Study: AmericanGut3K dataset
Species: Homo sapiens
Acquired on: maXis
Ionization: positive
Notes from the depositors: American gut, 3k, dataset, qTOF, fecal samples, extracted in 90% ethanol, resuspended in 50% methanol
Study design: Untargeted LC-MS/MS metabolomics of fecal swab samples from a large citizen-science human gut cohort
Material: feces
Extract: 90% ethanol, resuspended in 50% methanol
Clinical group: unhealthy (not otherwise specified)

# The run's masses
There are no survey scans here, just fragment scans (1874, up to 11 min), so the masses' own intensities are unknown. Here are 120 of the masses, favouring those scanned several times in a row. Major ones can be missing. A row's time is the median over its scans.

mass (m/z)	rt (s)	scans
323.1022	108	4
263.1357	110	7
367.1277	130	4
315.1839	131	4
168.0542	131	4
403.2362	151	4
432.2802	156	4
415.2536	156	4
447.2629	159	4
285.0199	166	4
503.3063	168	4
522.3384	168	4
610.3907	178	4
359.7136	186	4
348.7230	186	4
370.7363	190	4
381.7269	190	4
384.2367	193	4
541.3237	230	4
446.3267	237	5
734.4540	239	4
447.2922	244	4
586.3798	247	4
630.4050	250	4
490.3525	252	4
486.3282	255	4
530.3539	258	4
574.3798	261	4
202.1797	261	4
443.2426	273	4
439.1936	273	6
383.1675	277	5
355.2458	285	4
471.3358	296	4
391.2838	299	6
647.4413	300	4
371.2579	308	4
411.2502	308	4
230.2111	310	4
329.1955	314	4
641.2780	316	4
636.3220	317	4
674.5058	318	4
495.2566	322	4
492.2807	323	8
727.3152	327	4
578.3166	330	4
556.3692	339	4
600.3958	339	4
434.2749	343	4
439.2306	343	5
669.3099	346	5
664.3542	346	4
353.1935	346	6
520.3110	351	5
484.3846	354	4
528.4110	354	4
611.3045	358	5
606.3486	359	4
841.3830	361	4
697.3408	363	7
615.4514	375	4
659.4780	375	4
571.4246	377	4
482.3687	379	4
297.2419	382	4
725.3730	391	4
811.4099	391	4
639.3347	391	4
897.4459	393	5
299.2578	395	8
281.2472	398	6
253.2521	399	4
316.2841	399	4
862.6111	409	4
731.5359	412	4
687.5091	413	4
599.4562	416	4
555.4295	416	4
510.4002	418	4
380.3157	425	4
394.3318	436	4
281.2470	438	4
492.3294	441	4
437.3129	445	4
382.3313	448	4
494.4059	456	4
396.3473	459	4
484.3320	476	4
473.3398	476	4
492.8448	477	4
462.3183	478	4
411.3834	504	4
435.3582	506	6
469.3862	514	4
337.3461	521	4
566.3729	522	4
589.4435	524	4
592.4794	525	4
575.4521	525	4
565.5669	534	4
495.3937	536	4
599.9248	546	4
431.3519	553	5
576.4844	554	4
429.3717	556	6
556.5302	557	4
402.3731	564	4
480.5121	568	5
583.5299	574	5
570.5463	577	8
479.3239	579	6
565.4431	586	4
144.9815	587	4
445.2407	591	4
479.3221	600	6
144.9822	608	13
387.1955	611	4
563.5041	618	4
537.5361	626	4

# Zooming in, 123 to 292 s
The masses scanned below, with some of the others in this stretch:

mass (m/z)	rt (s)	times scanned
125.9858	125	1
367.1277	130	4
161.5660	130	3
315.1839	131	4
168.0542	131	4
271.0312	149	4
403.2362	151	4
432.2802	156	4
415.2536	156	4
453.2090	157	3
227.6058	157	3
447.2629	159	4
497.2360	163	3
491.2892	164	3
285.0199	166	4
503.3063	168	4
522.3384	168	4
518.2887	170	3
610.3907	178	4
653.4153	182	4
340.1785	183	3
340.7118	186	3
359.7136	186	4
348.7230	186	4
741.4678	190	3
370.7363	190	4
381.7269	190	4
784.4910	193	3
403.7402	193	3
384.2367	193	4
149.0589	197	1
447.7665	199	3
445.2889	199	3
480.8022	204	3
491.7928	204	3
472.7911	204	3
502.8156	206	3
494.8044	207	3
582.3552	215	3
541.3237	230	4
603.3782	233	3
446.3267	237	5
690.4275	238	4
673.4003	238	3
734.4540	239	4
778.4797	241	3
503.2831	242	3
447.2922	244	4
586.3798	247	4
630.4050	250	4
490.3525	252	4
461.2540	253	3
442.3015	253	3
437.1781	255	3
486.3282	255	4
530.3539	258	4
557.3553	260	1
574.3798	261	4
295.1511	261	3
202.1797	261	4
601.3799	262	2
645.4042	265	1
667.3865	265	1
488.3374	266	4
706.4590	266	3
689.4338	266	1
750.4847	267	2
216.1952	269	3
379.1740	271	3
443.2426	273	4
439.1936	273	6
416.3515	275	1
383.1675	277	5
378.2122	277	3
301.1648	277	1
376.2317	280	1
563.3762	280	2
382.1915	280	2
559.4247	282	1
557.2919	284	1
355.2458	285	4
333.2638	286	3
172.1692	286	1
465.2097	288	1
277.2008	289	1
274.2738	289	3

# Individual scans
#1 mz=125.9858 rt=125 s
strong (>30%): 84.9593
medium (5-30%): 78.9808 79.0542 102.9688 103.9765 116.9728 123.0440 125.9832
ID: Probably not a sample metabolite as such: calcium adduct ion, CaC3H4NO2+. A better scan would help confirm this.

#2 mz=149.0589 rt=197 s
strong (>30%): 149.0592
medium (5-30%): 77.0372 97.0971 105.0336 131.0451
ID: C9H9O2+; most likely C9H8O2 as [M+H]+. No structure assigned.
Structure candidates for C9H8O2 [M+H]+, most likely first: Cinnamic acid, O=C(O)C=Cc1ccccc1 (43%); other (57%)
Annotated peaks: m/z 105.0336 C7H5O+ (loss of C2H4O); m/z 149.0592 precursor

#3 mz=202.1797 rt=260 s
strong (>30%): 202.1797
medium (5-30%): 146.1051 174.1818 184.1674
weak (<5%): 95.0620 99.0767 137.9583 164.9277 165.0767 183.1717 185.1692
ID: Ion formula C11H24NO2+; adduct and structure open. A better scan would help confirm this.

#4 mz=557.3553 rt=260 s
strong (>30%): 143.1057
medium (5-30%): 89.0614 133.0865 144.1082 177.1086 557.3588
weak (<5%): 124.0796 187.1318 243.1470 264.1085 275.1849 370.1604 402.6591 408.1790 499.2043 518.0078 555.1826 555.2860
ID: Ion formula probably C26H53O12+. A better scan would help confirm this.
Annotated peaks: m/z 143.1057 C8H15O2+

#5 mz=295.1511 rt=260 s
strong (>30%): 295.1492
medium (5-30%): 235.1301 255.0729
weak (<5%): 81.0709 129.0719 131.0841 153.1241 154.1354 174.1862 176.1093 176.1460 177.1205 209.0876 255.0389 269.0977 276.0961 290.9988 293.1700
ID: Ion formula probably C14H24NaO5+.

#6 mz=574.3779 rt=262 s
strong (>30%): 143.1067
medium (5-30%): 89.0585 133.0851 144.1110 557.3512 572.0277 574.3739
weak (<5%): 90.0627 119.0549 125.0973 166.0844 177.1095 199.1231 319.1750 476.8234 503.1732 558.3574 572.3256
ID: C26H56NO12+; most likely C26H52O12 as [M+NH4]+. No structure assigned. A better scan would help confirm this.
Structure candidates for C26H52O12 [M+NH4]+, most likely first: CCCCCC(=O)OCCOCCOCCOCCOCCOCCOCCOCCOCCOCCO (39%); CCC(C)(C)C(=O)OCCOCCOCCOCCOCCOCCOCCOCCOCCOCCO (9%); other (52%)
Annotated peaks: m/z 89.0585 C4H9O2+; m/z 133.0851 C6H13O3+; m/z 143.1067 C8H15O2+; m/z 557.3512 C26H53O12+ (loss of NH3); m/z 574.3739 precursor

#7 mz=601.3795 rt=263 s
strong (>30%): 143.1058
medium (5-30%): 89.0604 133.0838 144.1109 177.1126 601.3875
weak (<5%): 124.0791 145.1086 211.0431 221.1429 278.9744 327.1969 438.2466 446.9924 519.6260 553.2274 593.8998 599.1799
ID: Ion formula C28H57O13+; adduct and structure open. A better scan would help confirm this.
Annotated peaks: m/z 89.0604 C4H9O2+; m/z 143.1058 C8H15O2+; m/z 177.1126 C8H17O4+

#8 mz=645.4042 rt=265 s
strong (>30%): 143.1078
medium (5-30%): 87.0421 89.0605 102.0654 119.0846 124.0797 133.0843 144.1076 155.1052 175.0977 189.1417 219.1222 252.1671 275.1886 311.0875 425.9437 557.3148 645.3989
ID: Ion formula C30H61O14+; adduct and structure open. A better scan would help confirm this.

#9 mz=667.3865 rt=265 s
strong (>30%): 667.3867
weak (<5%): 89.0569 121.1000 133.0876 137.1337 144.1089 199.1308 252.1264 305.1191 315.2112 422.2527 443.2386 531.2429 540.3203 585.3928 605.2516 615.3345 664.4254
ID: Ion formula C30H60NaO14+; adduct and structure open. This ion alone may not settle the call.

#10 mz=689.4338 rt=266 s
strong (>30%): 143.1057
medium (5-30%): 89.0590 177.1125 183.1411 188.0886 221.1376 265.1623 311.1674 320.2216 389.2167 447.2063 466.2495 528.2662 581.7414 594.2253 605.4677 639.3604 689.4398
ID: Ion formula probably C32H65O15+. This ion alone may not settle the call.
Annotated peaks: m/z 89.0590 C4H9O2+; m/z 143.1057 C8H15O2+; m/z 177.1125 C8H17O4+; m/z 221.1376 C10H21O5+; m/z 265.1623 C12H25O6+; m/z 311.1674 C13H27O8+; m/z 447.2063 C17H35O13+

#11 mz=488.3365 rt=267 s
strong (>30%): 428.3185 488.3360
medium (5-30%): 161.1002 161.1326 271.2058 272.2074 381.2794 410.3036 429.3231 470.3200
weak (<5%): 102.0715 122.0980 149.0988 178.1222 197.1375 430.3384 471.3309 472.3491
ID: Ion formula C29H46NO5+; adduct and structure open.

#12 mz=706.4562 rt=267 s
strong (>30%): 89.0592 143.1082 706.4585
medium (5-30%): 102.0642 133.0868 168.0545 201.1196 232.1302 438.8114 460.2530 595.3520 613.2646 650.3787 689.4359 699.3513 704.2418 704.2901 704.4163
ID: Ion formula probably C32H68NO15+. A better scan would help confirm this.

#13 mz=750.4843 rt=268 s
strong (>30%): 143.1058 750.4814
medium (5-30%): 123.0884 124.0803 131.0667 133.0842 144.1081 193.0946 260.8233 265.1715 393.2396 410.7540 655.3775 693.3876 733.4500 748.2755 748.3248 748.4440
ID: C34H72NO16+; most likely C34H68O16 as [M+NH4]+. No structure assigned. A better scan would help confirm this.
Structure candidates for C34H68O16 [M+NH4]+, most likely first: CCCCCC(=O)OCCOCCOCCOCCOCCOCCOCCOCCOCCOCCOCCOCCOCCOCCO (in silico) (16%); other (84%)
Annotated peaks: m/z 143.1058 C8H15O2+; m/z 393.2396 C26H33O3+; m/z 750.4814 precursor

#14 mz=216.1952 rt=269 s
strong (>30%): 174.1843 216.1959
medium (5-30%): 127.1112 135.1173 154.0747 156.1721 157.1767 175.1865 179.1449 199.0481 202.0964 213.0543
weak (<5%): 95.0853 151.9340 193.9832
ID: Ion formula probably C12H26NO2+.
Structure candidates for C12H25NO2 [M+H]+, most likely first: 4-(hexylamino)butyl acetate, CCCCCCNCCCCOC(C)=O (14%); 8-(dimethylamino)octyl acetate, CC(=O)OCCCCCCCCN(C)C (9%); N-[5-(hydroxymethyl)-7-methyloctyl]acetamide, CC(=O)NCCCCC(CO)CC(C)C (3%); other (74%)
Annotated peaks: m/z 95.0853 C7H11+; m/z 127.1112 C8H15O+ (loss of C4H11NO); m/z 135.1173 C10H15+; m/z 174.1843 C10H24NO+ (loss of C2H2O); m/z 216.1959 precursor

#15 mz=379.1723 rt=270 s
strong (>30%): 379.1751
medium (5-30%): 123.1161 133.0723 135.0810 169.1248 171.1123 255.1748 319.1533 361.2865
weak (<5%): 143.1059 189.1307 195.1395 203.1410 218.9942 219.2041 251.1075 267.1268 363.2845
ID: Precursor loses C6H8O6 to 203.1410. Small ions: 135.0810 C9H11O+, 123.1161 C9H15+.

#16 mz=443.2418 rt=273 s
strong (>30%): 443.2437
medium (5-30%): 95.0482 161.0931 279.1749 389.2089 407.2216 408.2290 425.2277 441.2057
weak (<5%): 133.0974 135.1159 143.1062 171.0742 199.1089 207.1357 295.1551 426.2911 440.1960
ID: Ion formula probably C26H35O6+.

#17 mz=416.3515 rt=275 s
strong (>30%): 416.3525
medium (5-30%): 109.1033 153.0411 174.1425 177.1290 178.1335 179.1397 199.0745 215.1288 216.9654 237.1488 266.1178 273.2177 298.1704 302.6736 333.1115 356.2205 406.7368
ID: Ion formula probably C27H46NO2+.

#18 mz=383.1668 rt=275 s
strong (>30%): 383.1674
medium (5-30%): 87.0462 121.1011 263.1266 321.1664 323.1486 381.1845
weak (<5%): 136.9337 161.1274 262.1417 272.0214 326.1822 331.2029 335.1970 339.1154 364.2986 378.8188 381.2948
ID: Ion formula probably C17H28NaO8+. A better scan would help confirm this.

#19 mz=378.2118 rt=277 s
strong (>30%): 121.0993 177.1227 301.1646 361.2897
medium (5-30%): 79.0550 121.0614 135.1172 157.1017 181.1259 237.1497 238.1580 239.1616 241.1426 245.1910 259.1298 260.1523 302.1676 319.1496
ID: Ion formula probably C17H32NO8+. A better scan would help confirm this. Much of the strong signal is not assigned to this ion.

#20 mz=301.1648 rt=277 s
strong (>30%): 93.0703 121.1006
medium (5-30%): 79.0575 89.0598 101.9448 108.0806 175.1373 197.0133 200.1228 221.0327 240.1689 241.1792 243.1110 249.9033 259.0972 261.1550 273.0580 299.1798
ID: Ion formula probably C15H25O6+.
Annotated peaks: m/z 89.0598 C4H9O2+; m/z 93.0703 C7H9+; m/z 121.1006 C9H13+

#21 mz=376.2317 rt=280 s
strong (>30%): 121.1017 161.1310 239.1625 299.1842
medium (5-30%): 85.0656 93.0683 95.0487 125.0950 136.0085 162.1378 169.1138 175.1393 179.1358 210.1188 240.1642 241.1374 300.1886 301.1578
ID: C18H34NO7+; most likely C18H30O7 as [M+NH4]+. No structure assigned. A better scan would help confirm this.
Annotated peaks: m/z 95.0487 C6H7O+; m/z 121.1017 C9H13+; m/z 125.0950 C8H13O+; m/z 161.1310 C12H17+; m/z 239.1625 C14H23O3+; m/z 299.1842 C16H27O5+ (loss of C2H7NO2)

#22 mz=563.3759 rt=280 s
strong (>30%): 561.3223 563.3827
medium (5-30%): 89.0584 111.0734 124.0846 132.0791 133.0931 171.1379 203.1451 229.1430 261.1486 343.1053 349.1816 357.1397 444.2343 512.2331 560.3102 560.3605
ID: Small ions: 171.1379 C10H19O2+, 89.0584 C4H9O2+. Commonly read as 89.0584 (polyethylene glycol unit), though other structures fit.

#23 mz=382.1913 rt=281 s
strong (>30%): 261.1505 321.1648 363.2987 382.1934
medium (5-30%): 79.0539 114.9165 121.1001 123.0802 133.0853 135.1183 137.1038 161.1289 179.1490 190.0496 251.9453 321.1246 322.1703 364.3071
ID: Small ions: 121.1001 C9H13+, 79.0539 C6H7+.

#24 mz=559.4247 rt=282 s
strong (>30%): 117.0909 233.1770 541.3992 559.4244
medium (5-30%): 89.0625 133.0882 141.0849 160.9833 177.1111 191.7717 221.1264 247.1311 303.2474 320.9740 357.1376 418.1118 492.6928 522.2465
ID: Small ions: 117.0909 C6H13O2+.

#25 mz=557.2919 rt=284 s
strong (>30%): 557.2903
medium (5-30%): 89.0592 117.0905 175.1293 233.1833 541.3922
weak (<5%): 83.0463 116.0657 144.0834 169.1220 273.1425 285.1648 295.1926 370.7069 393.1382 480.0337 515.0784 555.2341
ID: Precursor loses C12H20O10 to 233.1833. Small ions: 89.0592 C4H9O2+. Commonly read as 89.0592 (polyethylene glycol unit), though other structures fit.

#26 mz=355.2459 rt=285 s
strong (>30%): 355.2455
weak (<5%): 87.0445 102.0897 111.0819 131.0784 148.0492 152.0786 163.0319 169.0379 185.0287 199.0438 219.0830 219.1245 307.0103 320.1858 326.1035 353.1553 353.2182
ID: Ion formula probably C18H36NaO5+. This ion alone may not settle the call.

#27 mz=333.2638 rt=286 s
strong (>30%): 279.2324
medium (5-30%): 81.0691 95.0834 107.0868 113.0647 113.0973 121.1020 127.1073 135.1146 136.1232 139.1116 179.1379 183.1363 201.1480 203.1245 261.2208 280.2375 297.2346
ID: C18H37O5+; most likely C18H36O5 as [M+H]+. No structure assigned.
Structure candidates for C18H36O5 [M+H]+, most likely first: Isophloionolic acid, O=C(O)CCCCCCCC(O)C(O)CCCCCCCCO (4%); 9,10,12-trihydroxyoctadecanoic acid, CCCCCCC(O)CC(O)C(O)CCCCCCCC(=O)O (4%); 9,10,13-trihydroxystearic acid, CCCCCC(O)CCC(O)C(O)CCCCCCCC(=O)O (3%); other (89%)
Annotated peaks: m/z 81.0691 C6H9+; m/z 139.1116 C9H15O+; m/z 183.1363 C11H19O2+; m/z 201.1480 C11H21O3+; m/z 261.2208 C18H29O+; m/z 279.2324 C18H31O2+ (loss of 3 H2O)

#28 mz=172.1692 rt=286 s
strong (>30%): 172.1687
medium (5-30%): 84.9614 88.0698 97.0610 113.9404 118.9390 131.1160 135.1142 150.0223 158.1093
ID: Ion formula probably C10H22NO+.

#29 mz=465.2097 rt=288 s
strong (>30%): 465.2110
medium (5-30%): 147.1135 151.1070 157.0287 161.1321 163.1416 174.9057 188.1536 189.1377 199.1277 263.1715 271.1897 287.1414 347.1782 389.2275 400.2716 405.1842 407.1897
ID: Ion formula probably C22H34NaO9+. A better scan would help confirm this.

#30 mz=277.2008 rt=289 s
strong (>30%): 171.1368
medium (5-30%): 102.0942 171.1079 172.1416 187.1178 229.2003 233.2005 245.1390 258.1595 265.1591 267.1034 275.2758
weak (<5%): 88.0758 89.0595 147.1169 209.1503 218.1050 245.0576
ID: Ion formula probably C14H29O5+. A better scan would help confirm this.
Annotated peaks: m/z 89.0595 C4H9O2+; m/z 147.1169 C11H15+; m/z 171.1368 C10H19O2+

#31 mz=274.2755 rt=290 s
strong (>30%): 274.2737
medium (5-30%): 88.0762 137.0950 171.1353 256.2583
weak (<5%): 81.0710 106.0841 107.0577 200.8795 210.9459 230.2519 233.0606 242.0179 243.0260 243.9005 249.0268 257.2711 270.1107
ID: Ion formula probably C16H36NO2+. A better scan would help confirm this.

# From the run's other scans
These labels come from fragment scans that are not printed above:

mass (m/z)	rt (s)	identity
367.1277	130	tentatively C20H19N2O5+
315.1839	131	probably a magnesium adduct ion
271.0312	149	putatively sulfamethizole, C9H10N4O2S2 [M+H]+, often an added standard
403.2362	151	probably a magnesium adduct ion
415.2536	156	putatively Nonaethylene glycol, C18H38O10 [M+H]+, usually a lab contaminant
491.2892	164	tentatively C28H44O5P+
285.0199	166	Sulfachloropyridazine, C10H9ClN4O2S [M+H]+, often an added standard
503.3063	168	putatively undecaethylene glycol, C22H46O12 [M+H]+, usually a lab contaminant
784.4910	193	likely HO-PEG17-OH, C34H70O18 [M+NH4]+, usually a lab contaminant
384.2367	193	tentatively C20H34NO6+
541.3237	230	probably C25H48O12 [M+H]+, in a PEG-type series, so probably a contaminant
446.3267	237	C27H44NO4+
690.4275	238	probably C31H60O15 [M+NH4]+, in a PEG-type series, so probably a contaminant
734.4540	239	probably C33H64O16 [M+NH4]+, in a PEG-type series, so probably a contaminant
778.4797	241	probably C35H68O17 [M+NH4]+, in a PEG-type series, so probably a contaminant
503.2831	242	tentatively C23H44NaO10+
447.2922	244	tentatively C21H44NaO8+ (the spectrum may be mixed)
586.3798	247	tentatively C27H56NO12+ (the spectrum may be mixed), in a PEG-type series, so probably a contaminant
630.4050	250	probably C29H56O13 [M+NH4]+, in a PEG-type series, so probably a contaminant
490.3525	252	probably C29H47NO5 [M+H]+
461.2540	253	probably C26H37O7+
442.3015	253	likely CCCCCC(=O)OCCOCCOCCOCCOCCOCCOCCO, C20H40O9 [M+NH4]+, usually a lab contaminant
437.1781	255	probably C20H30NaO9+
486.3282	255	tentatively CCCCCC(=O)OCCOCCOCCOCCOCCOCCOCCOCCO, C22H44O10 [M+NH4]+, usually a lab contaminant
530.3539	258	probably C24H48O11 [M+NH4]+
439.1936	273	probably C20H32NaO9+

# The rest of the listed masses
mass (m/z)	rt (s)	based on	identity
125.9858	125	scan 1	probably a calcium adduct ion
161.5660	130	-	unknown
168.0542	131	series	likely an ethoxylated polymer, one of a series with steps of C2H4O
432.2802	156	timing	probably [M+NH4]+ of the molecule that gives 415.2536 (putatively Nonaethylene glycol), usually a lab contaminant
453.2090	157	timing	probably [M+K]+ of the molecule that gives 415.2536 (putatively Nonaethylene glycol), usually a lab contaminant
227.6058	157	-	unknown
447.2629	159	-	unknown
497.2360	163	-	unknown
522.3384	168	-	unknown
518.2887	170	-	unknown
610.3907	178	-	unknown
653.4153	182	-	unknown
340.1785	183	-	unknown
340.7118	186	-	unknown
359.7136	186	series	likely an ethoxylated polymer, one of a series with steps of C2H4O
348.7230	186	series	likely an ethoxylated polymer, one of a series with steps of C2H4O
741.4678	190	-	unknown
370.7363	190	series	likely an ethoxylated polymer, one of a series with steps of C2H4O
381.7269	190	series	likely an ethoxylated polymer, one of a series with steps of C2H4O
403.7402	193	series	likely an ethoxylated polymer, one of a series with steps of C2H4O
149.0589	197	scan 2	probably C9H8O2 [M+H]+
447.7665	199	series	likely an ethoxylated polymer, one of a series with steps of C2H4O
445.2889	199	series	likely an ethoxylated polymer, one of a series with steps of C2H4O
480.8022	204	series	likely an ethoxylated polymer, one of a series with steps of C2H4O
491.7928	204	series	likely an ethoxylated polymer, one of a series with steps of C2H4O
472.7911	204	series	likely an ethoxylated polymer, one of a series with steps of C2H4O
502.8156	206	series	likely an ethoxylated polymer, one of a series with steps of C2H4O
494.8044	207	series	likely an ethoxylated polymer, one of a series with steps of C2H4O
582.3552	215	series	likely an ethoxylated polymer, one of a series with steps of C2H4O
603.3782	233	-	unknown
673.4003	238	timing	probably [M+H]+ of the molecule that gives 690.4275 (C31H60O15), in a PEG-type series, so probably a contaminant
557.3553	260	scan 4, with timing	probably [M+H]+ of the molecule that gives 574.3798 (C26H52O12)
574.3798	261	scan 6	probably C26H52O12 [M+NH4]+
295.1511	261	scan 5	tentatively C14H24NaO5+
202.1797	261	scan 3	probably C11H24NO2+
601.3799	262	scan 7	probably C28H57O13+, in a PEG-type series, so probably a contaminant
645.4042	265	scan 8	probably C30H61O14+, in a PEG-type series, so probably a contaminant
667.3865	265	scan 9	probably C30H60NaO14+
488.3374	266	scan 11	probably C29H46NO5+
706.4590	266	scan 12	tentatively C32H68NO15+
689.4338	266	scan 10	tentatively C32H65O15+, in a PEG-type series, so probably a contaminant
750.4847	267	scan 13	probably C34H68O16 [M+NH4]+
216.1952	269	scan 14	tentatively C12H26NO2+
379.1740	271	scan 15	unknown
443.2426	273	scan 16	tentatively C26H35O6+
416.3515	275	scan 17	tentatively C27H46NO2+
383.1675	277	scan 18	tentatively C17H28NaO8+
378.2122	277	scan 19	tentatively C17H32NO8+ (the spectrum may be mixed)
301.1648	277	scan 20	tentatively C15H25O6+
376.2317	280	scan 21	probably C18H30O7 [M+NH4]+
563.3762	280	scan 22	unknown
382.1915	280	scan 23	unknown
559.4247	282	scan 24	unknown
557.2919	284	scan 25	unknown
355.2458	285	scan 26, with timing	probably [M+Na]+ of the molecule that gives 333.2638 (C18H36O5)
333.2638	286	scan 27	probably C18H36O5 [M+H]+
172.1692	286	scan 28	tentatively C10H22NO+
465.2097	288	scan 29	tentatively C22H34NaO9+
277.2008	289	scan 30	tentatively C14H29O5+
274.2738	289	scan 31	tentatively C16H36NO2+

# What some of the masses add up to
- At 156 s, 3 masses probably come from one molecule, putatively Nonaethylene glycol (C18H38O10), usually a lab contaminant: 415.2536 [M+H]+, 432.2802 [M+NH4]+ and 453.2090 [M+K]+.
- At 238 s, 2 masses probably come from one molecule, C31H60O15, in a PEG-type series, so probably a contaminant: 690.4275 [M+NH4]+ and 673.4003 [M+H]+.
- At 261 s, 2 masses probably come from one molecule, C26H52O12: 574.3798 [M+NH4]+ and 557.3553 [M+H]+.
- At 286 s, 2 masses probably come from one molecule, C18H36O5: 333.2638 [M+H]+ and 355.2458 [M+Na]+.